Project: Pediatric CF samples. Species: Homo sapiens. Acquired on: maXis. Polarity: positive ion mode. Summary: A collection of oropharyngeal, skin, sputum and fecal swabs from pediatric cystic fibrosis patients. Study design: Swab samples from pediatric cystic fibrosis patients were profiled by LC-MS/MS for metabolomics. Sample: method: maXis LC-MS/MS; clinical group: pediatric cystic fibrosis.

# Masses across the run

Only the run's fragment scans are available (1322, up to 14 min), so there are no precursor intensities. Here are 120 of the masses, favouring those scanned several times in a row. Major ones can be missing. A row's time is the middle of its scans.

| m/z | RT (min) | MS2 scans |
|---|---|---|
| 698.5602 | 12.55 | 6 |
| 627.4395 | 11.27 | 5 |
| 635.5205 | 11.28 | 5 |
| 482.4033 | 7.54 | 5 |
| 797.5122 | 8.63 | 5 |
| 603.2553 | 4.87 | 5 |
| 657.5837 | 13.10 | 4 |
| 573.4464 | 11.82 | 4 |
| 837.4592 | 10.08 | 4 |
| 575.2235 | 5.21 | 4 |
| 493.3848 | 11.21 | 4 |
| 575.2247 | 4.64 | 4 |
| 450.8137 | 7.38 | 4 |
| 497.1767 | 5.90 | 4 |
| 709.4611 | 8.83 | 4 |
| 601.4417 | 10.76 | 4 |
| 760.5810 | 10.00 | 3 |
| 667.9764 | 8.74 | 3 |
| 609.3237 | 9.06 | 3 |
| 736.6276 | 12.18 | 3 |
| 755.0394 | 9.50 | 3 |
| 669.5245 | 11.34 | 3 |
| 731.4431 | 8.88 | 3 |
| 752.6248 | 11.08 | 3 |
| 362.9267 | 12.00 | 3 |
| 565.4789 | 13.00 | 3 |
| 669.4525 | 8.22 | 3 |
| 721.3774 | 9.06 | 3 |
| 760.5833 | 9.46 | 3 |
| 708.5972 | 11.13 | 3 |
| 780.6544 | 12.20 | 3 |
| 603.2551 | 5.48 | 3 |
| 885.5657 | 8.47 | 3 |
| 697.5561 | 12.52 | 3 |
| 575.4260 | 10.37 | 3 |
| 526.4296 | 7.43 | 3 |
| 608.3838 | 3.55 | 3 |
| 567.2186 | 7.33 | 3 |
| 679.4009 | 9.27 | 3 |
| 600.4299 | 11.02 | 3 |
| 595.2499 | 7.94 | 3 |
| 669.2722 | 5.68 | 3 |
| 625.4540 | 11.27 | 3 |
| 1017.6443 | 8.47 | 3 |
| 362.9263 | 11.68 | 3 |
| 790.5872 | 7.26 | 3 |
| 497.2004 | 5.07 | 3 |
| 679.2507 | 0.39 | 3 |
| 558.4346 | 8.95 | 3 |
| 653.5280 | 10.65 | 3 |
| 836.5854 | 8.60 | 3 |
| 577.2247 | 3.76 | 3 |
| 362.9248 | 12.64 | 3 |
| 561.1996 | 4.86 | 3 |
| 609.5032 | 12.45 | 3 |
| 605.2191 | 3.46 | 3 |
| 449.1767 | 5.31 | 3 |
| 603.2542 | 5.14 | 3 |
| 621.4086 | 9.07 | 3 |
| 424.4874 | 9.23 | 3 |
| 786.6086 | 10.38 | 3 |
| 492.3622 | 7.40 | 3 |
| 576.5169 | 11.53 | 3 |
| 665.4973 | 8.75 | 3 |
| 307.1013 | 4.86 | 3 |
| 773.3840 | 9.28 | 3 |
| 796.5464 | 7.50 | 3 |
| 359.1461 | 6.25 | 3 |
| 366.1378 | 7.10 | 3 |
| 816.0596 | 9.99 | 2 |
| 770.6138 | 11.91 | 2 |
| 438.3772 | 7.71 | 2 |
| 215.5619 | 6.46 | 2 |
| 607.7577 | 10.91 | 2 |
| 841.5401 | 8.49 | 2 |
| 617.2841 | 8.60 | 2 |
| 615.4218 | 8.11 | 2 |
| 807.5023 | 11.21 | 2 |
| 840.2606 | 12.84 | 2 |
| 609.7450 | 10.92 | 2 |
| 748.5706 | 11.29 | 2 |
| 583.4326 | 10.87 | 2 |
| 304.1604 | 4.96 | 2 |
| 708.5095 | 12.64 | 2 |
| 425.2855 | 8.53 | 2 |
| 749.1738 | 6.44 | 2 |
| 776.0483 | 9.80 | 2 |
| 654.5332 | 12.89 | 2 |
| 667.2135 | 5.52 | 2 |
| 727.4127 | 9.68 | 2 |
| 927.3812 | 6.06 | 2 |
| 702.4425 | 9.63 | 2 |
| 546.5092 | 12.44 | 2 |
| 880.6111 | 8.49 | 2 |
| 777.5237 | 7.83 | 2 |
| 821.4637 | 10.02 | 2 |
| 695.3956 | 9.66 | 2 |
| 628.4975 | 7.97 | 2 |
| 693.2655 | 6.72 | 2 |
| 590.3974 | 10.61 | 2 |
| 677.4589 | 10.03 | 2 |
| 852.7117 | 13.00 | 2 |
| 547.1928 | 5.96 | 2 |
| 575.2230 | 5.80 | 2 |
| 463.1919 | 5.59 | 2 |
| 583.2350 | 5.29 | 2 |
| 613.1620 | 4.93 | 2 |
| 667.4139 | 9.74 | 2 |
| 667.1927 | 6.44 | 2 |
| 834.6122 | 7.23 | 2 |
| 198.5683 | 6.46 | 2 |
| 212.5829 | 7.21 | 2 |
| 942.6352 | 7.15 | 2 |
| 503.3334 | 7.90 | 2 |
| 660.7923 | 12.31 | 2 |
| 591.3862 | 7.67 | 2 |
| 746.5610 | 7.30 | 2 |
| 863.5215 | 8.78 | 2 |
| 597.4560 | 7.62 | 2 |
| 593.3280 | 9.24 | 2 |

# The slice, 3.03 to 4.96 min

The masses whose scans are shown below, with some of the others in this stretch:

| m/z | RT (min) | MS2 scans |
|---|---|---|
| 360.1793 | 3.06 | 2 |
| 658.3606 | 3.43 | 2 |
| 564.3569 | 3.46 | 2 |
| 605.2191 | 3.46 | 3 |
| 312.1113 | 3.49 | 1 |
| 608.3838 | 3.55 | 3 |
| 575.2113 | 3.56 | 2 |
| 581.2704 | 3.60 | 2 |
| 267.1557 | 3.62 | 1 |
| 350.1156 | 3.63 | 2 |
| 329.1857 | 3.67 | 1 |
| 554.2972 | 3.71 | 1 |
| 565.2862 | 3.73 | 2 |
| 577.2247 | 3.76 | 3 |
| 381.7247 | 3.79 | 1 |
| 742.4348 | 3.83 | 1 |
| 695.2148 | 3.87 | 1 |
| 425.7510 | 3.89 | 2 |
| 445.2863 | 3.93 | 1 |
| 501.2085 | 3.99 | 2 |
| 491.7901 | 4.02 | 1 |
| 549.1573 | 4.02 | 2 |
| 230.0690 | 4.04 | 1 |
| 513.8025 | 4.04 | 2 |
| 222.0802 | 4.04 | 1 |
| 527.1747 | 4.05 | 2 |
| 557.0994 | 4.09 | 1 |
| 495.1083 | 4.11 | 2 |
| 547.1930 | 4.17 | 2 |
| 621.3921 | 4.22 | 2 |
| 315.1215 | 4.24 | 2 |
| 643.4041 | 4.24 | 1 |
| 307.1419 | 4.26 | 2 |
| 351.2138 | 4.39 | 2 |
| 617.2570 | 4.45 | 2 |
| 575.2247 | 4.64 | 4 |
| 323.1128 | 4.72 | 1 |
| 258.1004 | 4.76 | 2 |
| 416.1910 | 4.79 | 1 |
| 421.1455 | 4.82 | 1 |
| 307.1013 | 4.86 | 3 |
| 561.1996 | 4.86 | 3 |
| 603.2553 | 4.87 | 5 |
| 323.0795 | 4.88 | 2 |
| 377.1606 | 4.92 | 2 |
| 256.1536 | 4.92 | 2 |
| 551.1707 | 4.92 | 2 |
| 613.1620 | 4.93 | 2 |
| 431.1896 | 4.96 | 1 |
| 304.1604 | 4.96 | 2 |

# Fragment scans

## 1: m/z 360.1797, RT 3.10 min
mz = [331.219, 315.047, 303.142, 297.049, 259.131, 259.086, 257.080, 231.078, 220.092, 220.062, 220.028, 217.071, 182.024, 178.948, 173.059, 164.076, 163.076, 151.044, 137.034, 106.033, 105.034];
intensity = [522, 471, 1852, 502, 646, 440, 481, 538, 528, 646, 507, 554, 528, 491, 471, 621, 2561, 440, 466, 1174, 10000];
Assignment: Best ion formula, uncertain: C20H26NO5+. Confidence 0.87.
Fragment ions:
- 259.131 C16H19O3+ (C4H7NO2 lost)
- 257.080 C15H13O4+ (C5H13NO lost)
- 173.059 C11H9O2+ (C9H17NO3 lost)
- 163.076 C10H11O2+ (C10H15NO3 lost)
- 105.034 C7H5O+

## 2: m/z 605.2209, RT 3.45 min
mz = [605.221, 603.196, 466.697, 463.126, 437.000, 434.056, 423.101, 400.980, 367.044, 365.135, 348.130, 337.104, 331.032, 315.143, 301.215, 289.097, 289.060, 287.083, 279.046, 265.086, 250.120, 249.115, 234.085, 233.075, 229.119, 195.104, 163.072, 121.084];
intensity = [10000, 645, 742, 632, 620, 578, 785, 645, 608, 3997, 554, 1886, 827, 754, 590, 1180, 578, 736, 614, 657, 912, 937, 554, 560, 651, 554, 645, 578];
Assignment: Tentatively Lyoniresinol 9'-glucoside, COc1cc(C2c3c(cc(OC)c(O)c3OC)CC(CO)C2COC2OC(CO)C(O)C(O)C2O)cc(OC)c1O or a related isomer (C28H38O13, [M+Na]+). This scan alone may not settle the call. Confidence 0.51.
Fragment ions:
- 605.221 C28H38NaO13+ precursor
- 365.135 C20H22NaO5+
- 348.130 C20H21NaO4+•
- 337.104 C18H18NaO5+
- 315.143 C15H23O7+
- 301.215 C20H29O2+
- 279.046 C11H12NaO7+
- 265.086 C17H13O3+
- 250.120 C14H18O4+•
- 234.085 C11H15NaO4+•
- 229.119 C13H18NaO2+
- 163.072 C8H12NaO2+

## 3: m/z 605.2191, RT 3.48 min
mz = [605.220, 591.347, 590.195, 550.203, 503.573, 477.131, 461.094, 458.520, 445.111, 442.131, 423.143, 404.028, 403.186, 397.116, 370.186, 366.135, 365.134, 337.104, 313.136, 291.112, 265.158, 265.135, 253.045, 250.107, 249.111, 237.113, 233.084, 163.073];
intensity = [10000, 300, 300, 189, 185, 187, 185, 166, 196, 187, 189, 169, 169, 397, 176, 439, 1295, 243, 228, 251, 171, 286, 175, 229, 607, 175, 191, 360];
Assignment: Tentatively Lyoniresinol 9'-glucoside, COc1cc(C2c3c(cc(OC)c(O)c3OC)CC(CO)C2COC2OC(CO)C(O)C(O)C2O)cc(OC)c1O or a related isomer (C28H38O13, [M+Na]+). This scan alone may not settle the call. Confidence 0.57.
Fragment ions:
- 605.220 C28H38NaO13+ precursor
- 590.195 C27H35NaO13+•
- 550.203 C27H34O12+•
- 445.111 C20H22NaO10+ (C8H16O3 lost)
- 403.186 C24H28NaO4+
- 365.134 C20H22NaO5+
- 337.104 C18H18NaO5+
- 265.158 C19H21O+
- 253.045 C13H10NaO4+
- 249.111 C14H17O4+
- 163.073 C8H12NaO2+

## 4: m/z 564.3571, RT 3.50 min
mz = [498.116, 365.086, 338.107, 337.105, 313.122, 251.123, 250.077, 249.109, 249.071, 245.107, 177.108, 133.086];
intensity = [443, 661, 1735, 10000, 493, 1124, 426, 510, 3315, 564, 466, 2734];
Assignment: Ion formula C24H54NO13+; adduct and structure open. This scan alone may not settle the call. Much of the strong signal is not assigned to this ion.

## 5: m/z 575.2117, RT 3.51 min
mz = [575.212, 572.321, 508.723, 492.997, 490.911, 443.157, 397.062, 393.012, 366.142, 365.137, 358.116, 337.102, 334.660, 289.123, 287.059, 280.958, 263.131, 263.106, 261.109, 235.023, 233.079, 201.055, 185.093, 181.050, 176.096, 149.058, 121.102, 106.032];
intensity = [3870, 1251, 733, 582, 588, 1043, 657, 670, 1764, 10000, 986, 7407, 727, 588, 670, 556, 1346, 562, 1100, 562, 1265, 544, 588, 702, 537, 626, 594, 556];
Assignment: Best ion formula, uncertain: C27H36NaO12+. This scan alone may not settle the call.

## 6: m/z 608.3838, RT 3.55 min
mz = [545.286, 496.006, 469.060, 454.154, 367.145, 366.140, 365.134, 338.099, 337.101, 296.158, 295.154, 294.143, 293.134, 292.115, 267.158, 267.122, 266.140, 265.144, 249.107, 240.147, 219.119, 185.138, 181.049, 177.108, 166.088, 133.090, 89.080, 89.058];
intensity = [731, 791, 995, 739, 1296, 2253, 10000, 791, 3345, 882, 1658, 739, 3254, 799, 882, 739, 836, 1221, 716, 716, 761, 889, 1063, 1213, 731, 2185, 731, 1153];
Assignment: Best ion formula, uncertain: C26H58NO14+. This scan alone may not settle the call.

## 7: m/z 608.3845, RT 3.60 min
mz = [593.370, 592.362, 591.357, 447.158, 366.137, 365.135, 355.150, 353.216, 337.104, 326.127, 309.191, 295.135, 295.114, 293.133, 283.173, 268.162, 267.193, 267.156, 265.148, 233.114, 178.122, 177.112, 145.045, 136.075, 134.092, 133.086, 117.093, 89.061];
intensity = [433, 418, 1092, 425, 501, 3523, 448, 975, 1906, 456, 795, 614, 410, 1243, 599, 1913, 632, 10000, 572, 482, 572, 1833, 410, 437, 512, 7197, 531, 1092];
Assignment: Best ion formula, uncertain: C26H58NO14+. This scan alone may not settle the call. Much of the strong signal is not assigned to this ion.

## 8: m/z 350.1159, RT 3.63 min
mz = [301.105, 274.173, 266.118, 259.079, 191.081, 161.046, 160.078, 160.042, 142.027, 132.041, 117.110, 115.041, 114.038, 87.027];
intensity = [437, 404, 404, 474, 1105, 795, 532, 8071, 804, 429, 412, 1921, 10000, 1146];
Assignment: Best ion formula, uncertain: C16H20N3O4S+.

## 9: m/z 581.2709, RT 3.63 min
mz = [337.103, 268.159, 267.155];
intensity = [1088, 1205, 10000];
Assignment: Candidate ion formulas, none certain: C27H42N4O8P+ 0.20.

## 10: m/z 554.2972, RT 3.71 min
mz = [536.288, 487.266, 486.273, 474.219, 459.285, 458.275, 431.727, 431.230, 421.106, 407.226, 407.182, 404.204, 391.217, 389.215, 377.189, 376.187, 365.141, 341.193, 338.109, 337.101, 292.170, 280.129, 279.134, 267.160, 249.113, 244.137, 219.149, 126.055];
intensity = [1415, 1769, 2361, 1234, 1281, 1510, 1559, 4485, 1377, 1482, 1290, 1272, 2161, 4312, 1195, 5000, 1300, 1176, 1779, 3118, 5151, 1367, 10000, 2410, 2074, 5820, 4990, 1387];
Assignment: Losses from the precursor: H2O to 536.288. Small ions: 126.055 C6H8NO2+.

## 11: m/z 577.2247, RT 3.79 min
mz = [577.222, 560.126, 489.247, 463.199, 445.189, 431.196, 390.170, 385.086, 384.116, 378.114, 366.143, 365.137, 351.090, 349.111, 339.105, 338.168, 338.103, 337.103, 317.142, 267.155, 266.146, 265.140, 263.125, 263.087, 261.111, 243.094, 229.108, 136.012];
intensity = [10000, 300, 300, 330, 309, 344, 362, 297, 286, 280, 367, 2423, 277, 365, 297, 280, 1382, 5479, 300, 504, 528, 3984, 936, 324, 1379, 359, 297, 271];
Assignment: Best ion formula, uncertain: C27H38NaO12+. Another ion of the same compound would help confirm this. Confidence 0.63.
Fragment ions:
- 577.222 C27H38NaO12+ precursor
- 365.137 C20H22NaO5+
- 337.103 C18H18NaO5+
- 317.142 C11H25O10+
- 267.155 C13H24NaO4+
- 265.140 C13H22NaO4+
- 263.125 C13H20NaO4+
- 261.111 C15H17O4+
- 229.108 C11H17O5+

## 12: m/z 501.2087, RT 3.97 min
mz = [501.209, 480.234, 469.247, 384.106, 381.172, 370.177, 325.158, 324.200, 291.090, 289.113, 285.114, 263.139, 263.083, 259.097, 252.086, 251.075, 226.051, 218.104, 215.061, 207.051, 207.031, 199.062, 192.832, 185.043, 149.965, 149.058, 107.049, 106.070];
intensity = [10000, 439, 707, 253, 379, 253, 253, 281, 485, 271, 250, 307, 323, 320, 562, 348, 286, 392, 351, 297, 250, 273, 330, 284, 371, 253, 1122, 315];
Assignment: Best ion formula, uncertain: C25H34NaO9+. This scan alone may not settle the call.

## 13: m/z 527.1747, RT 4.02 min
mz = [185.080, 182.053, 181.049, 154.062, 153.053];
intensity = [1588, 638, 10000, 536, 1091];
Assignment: Tentatively COc1cc(C(=O)OCC2OC(Oc3cc(OC)c(OC)c(OC)c3)C(O)C(O)C2O)cc(OC)c1O or a related isomer (C24H30O13, [M+H]+). Confidence 0.53. Likely class: Tannins.
Chance of each structure for C24H30O13 [M+H]+:
- COc1cc(C(=O)OCC2OC(Oc3cc(OC)c(OC)c(OC)c3)C(O)C(O)C2O)cc(OC)c1O: 0.12
- COc1cc(OC)c(OC2OC(COC(=O)c3cc(OC)c(O)c(OC)c3)C(O)C(O)C2O)c(OC)c1 (in silico): 0.04
- other: 0.84
Fragment ions:
- 185.080 C9H13O4+
- 181.049 C9H9O4+
- 153.053 C8H9O3+

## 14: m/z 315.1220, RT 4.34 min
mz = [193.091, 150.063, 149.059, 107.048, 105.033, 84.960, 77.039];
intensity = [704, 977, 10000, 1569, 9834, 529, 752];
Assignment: Likely Diethylene glycol dibenzoate, O=C(OCCOCCOC(=O)c1ccccc1)c1ccccc1 or a close isomer (C18H18O5, [M+H]+). Confidence 0.82. Likely class: Benzene and substituted derivatives.
Chance of each structure for C18H18O5 [M+H]+:
- Diethylene glycol dibenzoate, O=C(OCCOCCOC(=O)c1ccccc1)c1ccccc1: 0.47
- other: 0.53
Fragment ions:
- 149.059 C9H9O2+ (C9H10O3 lost)
- 107.048 C7H7O+
- 105.033 C7H5O+

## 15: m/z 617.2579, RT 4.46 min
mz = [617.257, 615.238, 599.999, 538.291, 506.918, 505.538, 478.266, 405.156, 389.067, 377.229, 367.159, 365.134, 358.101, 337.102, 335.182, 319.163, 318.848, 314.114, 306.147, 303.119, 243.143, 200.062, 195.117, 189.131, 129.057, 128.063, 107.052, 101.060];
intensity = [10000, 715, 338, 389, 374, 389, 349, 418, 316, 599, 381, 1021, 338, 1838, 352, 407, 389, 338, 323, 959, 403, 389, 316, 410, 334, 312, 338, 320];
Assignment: Best ion formula, uncertain: C30H42NaO12+. This scan alone may not settle the call.

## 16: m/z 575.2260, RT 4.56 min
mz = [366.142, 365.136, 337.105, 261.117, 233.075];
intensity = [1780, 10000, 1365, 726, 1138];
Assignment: Best ion formula, uncertain: C31H36NaO9+. This scan alone may not settle the call. Confidence 0.55.

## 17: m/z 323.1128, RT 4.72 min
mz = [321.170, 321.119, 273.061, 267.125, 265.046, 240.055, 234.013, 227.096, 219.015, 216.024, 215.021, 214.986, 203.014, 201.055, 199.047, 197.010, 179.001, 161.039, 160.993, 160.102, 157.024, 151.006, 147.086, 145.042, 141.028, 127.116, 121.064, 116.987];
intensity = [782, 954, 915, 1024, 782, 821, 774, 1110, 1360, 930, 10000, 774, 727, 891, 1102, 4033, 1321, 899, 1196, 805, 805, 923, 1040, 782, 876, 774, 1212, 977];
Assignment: Small ions: 121.064 C8H9O+.

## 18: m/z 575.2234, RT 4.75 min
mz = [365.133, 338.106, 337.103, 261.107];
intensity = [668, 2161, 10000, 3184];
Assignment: Best ion formula, uncertain: C31H36NaO9+. Confidence 0.60.
Fragment ions:
- 337.103 C18H18NaO5+

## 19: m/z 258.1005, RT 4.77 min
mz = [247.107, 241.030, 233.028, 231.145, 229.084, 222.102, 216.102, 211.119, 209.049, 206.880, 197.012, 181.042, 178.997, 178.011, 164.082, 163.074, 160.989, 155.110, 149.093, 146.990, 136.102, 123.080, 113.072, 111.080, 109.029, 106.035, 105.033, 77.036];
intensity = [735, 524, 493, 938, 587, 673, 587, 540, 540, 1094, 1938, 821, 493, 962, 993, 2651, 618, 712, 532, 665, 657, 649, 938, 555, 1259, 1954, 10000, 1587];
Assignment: Small ions: 123.080 C8H11O+, 111.080 C7H11O+, 109.029 C6H5O2+.

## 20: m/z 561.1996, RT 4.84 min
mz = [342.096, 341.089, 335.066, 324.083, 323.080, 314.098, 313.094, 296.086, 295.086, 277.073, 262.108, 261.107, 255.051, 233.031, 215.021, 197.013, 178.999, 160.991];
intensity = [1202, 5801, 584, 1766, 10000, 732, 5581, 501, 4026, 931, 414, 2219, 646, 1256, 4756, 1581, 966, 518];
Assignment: C29H29F4N2O5+; most likely C29H28F4N2O5 as [M+H]+. No structure assigned. This scan alone may not settle the call. Confidence 0.74.
Chance of each structure for C29H28F4N2O5 [M+H]+:
- COCCCOC(=O)Cc1ccc(C)cc1OCc1cc(-c2ccnc(CN)c2F)c2occ(C(F)(F)F)c2c1: 0.21
- other: 0.79
Fragment ions:
- 323.080 C16H11F4N2O+
- 233.031 C12H4F3N2+

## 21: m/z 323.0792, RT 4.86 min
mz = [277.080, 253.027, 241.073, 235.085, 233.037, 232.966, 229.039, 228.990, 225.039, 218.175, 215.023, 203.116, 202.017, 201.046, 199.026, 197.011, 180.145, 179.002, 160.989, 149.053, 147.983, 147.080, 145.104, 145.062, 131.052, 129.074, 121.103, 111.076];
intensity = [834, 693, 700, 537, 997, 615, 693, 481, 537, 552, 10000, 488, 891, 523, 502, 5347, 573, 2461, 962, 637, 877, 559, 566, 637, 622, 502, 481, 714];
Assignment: Candidate ion formulas, none certain: C13H15N4O4S+ 0.17.

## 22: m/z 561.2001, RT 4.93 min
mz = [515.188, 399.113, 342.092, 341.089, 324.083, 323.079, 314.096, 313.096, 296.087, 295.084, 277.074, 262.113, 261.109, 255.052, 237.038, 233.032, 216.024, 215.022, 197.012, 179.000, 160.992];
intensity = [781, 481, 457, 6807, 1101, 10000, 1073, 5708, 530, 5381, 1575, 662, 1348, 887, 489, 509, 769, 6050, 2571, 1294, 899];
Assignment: Best ion formula, uncertain: C29H29F4N2O5+. This scan alone may not settle the call. Confidence 0.73.
Chance of each structure for C29H28F4N2O5 [M+H]+:
- COCCCOC(=O)Cc1ccc(C)cc1OCc1cc(-c2ccnc(CN)c2F)c2occ(C(F)(F)F)c2c1: 0.19
- other: 0.81
Fragment ions:
- 313.096 C15H13F4N2O+
- 233.032 C12H4F3N2+

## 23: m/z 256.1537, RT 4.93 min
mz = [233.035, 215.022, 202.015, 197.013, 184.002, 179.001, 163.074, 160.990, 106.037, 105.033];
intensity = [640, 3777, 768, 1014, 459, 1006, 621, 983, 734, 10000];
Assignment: C13H22NO4+; most likely C13H18O4 as [M+NH4]+. No structure assigned. Confidence 0.78. Likely class: Benzene and substituted derivatives.
Fragment ions:
- 163.074 C10H11O2+
- 105.033 C7H5O+

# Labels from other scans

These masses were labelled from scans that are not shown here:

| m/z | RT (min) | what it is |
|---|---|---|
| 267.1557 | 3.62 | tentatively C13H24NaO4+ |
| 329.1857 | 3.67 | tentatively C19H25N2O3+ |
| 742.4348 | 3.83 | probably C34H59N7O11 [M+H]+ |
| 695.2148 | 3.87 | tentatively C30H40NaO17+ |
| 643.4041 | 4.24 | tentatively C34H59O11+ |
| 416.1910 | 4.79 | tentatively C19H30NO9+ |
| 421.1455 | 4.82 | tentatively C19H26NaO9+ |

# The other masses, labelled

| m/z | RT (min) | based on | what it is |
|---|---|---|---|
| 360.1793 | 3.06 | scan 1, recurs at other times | tentatively C20H26NO5+ (perhaps background, or a peak's tail) |
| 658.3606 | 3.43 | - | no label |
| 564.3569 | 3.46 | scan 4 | probably C24H54NO13+ (the spectrum may be mixed) |
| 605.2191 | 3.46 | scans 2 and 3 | tentatively Lyoniresinol 9'-glucoside or an isomer, C28H38O13 [M+Na]+ |
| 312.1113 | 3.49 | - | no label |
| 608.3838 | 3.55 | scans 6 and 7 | tentatively C26H58NO14+ |
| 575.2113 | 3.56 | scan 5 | tentatively C27H36NaO12+ |
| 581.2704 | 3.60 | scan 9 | no label |
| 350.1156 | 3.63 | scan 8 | tentatively C16H20N3O4S+ |
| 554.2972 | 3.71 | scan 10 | no label |
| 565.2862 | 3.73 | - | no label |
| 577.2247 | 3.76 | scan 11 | tentatively C27H38NaO12+ |
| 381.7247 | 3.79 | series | likely an ethoxylated polymer, one of a series with steps of C2H4O |
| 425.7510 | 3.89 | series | likely an ethoxylated polymer, one of a series with steps of C2H4O |
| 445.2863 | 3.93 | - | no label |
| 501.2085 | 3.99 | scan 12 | tentatively C25H34NaO9+ |
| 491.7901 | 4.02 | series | likely an ethoxylated polymer, one of a series with steps of C2H4O |
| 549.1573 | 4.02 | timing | probably [M+Na]+ of the molecule that gives 527.1747 (C24H30O13) |
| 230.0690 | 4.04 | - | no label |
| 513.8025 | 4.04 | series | likely an ethoxylated polymer, one of a series with steps of C2H4O |
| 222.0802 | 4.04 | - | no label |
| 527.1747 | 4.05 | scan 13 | tentatively COc1cc(C(=O)OCC2OC(Oc3cc(OC)c(OC)c(OC)c3)C(O)C(O)C2O)cc(OC)c1O or an isomer, C24H30O13 [M+H]+ |
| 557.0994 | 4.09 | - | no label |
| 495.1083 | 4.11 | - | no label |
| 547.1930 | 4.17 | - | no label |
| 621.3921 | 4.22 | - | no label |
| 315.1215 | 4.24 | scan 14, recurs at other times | likely Diethylene glycol dibenzoate or an isomer, C18H18O5 [M+H]+, usually a lab contaminant (perhaps background, or a peak's tail) |
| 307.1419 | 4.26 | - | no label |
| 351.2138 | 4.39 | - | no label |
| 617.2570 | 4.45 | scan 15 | tentatively C30H42NaO12+ |
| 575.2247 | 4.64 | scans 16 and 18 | tentatively C31H36NaO9+ |
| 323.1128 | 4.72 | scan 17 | no label |
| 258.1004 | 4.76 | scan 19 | no label |
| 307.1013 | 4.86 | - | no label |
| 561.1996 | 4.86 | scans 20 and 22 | probably C29H28F4N2O5 [M+H]+ |
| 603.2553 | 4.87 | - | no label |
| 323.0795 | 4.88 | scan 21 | no label |
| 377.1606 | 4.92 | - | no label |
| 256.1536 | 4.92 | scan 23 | probably C13H18O4 [M+NH4]+ |
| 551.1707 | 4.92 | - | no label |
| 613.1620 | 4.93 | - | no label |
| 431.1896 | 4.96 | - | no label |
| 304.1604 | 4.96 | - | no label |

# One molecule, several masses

- At 4.05 min, 2 masses probably come from one molecule, tentatively COc1cc(C(=O)OCC2OC(Oc3cc(OC)c(OC)c(OC)c3)C(O)C(O)C2O)cc(OC)c1O or an isomer (C24H30O13): 527.1747 [M+H]+ and 549.1573 [M+Na]+.